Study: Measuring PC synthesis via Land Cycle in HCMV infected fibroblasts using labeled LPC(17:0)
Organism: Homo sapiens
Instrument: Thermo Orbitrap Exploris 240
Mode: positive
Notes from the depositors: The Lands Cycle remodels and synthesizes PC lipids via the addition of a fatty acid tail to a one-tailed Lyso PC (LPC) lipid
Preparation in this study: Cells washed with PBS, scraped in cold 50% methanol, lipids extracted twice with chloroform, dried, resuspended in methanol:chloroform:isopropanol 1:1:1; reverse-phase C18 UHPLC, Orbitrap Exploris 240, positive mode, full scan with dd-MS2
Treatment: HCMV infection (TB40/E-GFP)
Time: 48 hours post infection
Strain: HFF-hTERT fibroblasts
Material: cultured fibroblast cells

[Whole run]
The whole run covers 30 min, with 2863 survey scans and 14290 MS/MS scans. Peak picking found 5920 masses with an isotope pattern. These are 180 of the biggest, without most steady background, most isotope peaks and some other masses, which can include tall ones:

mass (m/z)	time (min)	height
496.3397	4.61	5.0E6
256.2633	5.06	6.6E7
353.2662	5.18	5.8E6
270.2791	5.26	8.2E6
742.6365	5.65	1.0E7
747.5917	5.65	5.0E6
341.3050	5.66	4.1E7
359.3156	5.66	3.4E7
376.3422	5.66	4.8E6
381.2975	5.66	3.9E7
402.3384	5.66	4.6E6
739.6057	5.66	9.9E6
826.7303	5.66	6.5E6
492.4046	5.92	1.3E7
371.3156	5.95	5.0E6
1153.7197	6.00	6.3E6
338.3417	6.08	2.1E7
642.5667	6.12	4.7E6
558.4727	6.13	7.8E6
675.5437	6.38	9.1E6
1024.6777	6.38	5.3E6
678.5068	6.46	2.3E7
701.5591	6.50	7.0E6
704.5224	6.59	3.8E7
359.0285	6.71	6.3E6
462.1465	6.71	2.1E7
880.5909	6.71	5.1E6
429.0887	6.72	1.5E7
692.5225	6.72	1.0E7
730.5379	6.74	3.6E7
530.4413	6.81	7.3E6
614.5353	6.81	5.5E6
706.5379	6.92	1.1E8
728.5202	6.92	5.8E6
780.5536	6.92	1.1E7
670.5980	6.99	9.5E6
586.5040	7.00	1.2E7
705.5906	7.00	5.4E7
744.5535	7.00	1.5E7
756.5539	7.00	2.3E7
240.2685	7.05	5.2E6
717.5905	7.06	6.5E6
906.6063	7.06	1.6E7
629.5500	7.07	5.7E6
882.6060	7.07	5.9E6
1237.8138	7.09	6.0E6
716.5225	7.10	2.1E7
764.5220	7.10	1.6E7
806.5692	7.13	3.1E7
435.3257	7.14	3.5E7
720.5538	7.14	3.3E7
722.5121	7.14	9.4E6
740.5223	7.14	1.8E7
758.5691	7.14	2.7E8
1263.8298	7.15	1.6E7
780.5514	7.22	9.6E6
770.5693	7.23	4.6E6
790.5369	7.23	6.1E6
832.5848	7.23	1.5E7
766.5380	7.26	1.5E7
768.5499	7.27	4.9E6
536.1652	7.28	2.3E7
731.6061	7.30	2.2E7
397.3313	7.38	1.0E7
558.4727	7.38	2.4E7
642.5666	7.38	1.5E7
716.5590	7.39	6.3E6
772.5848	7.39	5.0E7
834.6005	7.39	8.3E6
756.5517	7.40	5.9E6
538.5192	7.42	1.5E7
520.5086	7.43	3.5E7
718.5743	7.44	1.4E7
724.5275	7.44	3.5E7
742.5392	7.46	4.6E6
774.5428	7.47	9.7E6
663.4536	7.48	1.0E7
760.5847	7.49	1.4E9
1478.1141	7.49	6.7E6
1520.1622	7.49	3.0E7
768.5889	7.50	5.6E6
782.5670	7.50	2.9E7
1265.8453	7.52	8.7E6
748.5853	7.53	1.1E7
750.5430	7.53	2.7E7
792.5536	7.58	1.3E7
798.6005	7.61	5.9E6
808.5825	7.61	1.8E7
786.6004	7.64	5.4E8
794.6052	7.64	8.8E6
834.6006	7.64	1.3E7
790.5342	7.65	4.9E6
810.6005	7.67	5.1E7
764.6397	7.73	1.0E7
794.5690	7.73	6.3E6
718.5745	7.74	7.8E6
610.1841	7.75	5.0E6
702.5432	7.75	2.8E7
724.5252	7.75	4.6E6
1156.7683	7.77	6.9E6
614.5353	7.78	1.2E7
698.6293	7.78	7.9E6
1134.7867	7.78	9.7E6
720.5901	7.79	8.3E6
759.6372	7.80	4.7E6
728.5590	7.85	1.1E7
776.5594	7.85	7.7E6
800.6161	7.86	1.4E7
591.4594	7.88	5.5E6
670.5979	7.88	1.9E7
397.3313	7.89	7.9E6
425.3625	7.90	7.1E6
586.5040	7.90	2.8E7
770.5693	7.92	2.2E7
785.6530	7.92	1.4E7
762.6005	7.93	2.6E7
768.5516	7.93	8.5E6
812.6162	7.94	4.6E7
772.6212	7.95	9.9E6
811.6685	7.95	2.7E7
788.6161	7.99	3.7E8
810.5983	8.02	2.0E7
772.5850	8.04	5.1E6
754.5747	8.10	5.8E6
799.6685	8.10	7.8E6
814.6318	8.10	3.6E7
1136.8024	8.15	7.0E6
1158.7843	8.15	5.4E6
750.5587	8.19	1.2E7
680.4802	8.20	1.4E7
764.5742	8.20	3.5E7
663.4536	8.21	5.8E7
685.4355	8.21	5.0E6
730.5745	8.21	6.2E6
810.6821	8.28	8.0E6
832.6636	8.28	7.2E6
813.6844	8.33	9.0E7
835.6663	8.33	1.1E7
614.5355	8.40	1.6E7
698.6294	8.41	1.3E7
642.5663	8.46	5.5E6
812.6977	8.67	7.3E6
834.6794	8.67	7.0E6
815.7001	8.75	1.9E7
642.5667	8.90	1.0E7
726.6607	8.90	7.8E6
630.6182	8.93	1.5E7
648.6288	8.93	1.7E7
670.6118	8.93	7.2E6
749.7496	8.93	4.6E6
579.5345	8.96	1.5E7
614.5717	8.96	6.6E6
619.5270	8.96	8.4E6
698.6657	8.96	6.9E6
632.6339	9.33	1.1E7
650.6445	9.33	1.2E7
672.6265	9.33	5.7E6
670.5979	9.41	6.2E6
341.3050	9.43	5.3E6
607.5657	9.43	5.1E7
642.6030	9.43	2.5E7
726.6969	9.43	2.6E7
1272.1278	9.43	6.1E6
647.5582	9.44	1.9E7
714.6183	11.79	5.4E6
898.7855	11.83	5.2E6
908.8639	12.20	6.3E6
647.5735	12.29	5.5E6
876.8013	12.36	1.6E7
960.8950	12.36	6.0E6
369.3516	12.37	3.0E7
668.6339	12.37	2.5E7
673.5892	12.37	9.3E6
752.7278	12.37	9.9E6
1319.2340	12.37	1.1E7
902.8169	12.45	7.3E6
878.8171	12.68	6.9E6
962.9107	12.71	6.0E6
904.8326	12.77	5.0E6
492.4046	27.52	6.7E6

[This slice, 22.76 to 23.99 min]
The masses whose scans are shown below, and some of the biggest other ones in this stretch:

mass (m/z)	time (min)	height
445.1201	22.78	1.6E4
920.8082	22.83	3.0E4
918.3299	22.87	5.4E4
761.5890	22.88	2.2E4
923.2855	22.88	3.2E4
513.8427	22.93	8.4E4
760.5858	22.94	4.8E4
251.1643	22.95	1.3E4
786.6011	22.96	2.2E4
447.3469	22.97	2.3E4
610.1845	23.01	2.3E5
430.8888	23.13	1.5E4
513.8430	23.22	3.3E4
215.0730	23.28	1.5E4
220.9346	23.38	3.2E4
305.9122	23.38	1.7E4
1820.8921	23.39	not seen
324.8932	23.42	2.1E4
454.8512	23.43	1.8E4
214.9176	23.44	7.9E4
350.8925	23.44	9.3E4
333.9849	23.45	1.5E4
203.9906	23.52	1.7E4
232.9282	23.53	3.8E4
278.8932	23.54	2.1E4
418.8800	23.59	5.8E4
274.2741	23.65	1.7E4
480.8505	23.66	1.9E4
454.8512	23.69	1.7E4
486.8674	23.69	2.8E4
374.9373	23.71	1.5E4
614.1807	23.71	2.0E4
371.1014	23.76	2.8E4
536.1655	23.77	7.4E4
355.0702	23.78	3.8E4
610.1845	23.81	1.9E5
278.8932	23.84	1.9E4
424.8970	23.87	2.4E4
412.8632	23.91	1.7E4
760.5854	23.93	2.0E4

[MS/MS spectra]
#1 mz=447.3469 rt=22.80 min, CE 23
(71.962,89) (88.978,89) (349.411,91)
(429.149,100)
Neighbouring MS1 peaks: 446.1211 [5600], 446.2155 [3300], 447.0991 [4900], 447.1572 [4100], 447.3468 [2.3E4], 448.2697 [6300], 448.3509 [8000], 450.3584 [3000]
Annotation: Tentative composition C28H47O4+. Some main peaks are unassigned, so the spectrum may be mixed.

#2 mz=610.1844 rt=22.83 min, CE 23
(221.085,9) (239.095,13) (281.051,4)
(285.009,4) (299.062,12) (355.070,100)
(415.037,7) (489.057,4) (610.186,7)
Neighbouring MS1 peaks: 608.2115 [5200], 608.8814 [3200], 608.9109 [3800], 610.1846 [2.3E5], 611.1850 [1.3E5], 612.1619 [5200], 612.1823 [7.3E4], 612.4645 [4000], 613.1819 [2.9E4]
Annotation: Reads as siloxane background ion.

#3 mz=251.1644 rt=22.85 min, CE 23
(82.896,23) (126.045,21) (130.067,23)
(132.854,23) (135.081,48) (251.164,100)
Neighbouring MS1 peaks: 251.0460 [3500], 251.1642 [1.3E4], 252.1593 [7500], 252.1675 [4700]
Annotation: Ion formula C15H23O3+; adduct and structure open. This scan alone may not settle the call.

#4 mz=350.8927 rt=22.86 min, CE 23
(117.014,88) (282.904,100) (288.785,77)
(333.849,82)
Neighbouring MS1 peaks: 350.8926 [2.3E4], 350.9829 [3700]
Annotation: Reads as inorganic or metal-containing ion.

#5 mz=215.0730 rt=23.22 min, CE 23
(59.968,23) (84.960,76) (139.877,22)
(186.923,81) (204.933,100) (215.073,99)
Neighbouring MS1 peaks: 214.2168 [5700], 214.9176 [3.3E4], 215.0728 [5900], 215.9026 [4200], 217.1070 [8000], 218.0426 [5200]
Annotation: Reads as inorganic or metal-containing ion. This scan alone may not settle the call. The spectrum may be mixed.

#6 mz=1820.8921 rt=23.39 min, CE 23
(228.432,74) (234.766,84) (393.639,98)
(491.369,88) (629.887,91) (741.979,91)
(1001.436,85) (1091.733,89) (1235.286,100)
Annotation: Tentative composition C87H130N13O27S+. Some main peaks are unassigned, so the spectrum may be mixed.

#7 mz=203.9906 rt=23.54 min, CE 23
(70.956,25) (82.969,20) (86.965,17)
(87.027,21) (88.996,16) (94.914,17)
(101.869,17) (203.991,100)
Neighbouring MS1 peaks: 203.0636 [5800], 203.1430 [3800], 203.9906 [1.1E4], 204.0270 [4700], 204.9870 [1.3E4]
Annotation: Reads as inorganic or metal-containing ion.

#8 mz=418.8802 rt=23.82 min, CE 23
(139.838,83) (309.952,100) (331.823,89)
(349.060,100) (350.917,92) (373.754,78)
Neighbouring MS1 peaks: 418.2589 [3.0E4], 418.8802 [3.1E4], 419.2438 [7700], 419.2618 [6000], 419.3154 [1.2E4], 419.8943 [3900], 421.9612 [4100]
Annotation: Reads as inorganic or metal-containing ion. The spectrum may be mixed.

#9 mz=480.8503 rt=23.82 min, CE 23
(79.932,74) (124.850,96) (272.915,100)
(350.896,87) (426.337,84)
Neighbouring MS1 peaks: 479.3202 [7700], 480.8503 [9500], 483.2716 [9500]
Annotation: Reads as inorganic or metal-containing ion.

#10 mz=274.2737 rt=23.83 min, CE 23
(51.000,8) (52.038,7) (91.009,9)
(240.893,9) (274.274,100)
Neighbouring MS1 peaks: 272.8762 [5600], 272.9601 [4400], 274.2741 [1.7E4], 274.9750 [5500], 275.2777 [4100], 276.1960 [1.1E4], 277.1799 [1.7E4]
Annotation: Tentative composition C16H36NO2+. This scan alone may not settle the call.

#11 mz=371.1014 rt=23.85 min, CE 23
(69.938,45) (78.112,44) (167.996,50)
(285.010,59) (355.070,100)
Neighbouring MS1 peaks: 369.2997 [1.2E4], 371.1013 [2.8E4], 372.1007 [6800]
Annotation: Reads as siloxane background ion. This scan alone may not settle the call.

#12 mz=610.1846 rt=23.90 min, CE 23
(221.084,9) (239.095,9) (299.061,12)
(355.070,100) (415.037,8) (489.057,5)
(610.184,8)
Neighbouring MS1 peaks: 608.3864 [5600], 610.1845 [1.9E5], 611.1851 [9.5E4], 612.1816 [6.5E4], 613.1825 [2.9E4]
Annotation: Reads as siloxane background ion.

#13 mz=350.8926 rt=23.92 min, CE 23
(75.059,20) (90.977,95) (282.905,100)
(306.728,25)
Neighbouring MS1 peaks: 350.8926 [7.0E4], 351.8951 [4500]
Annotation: Reads as inorganic or metal-containing ion.

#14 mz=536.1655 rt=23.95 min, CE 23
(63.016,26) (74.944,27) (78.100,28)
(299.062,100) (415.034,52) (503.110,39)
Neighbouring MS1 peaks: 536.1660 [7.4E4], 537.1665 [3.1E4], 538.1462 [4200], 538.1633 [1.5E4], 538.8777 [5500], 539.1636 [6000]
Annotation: Reads as siloxane background ion.

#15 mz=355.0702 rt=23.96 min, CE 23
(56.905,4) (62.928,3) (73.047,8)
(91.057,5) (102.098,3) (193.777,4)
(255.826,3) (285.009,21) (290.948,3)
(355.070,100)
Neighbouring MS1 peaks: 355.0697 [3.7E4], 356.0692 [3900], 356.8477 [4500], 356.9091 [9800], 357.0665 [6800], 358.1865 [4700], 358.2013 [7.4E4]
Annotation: Reads as siloxane background ion.

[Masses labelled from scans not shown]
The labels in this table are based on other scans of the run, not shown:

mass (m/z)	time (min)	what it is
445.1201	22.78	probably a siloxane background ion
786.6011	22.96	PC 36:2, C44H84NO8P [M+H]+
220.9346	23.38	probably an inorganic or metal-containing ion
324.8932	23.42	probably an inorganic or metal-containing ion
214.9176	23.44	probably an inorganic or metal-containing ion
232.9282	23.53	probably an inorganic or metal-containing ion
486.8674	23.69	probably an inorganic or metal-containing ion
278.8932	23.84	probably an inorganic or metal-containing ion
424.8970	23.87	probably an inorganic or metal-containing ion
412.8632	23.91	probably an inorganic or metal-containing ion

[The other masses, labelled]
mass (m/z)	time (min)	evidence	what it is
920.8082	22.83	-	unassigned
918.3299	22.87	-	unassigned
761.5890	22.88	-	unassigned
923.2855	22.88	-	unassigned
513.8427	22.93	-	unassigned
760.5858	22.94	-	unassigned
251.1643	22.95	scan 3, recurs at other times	probably C15H23O3+ (perhaps background, or a peak's tail)
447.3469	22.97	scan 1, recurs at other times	tentatively C28H47O4+ (the spectrum may be mixed) (perhaps background, or a peak's tail)
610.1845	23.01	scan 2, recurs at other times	probably a siloxane background ion (perhaps background, or a peak's tail)
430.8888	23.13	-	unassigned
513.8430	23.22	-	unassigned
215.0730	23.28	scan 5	probably an inorganic or metal-containing ion
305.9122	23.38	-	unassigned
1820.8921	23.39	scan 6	tentatively C87H130N13O27S+ (the spectrum may be mixed) (not in the survey scan, so doubtful)
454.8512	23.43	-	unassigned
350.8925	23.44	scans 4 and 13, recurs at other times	probably an inorganic or metal-containing ion (perhaps background, or a peak's tail)
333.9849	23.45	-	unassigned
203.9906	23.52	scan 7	probably an inorganic or metal-containing ion
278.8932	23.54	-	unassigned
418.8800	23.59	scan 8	probably an inorganic or metal-containing ion
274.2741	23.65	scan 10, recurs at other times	tentatively C16H36NO2+ (perhaps background, or a peak's tail)
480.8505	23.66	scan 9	probably an inorganic or metal-containing ion
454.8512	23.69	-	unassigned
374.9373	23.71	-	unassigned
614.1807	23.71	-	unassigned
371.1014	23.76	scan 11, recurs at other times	probably a siloxane background ion (perhaps background, or a peak's tail)
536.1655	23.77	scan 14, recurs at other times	probably a siloxane background ion (perhaps background, or a peak's tail)
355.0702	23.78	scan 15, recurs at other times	probably a siloxane background ion (perhaps background, or a peak's tail)
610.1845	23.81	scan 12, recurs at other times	probably a siloxane background ion (perhaps background, or a peak's tail)
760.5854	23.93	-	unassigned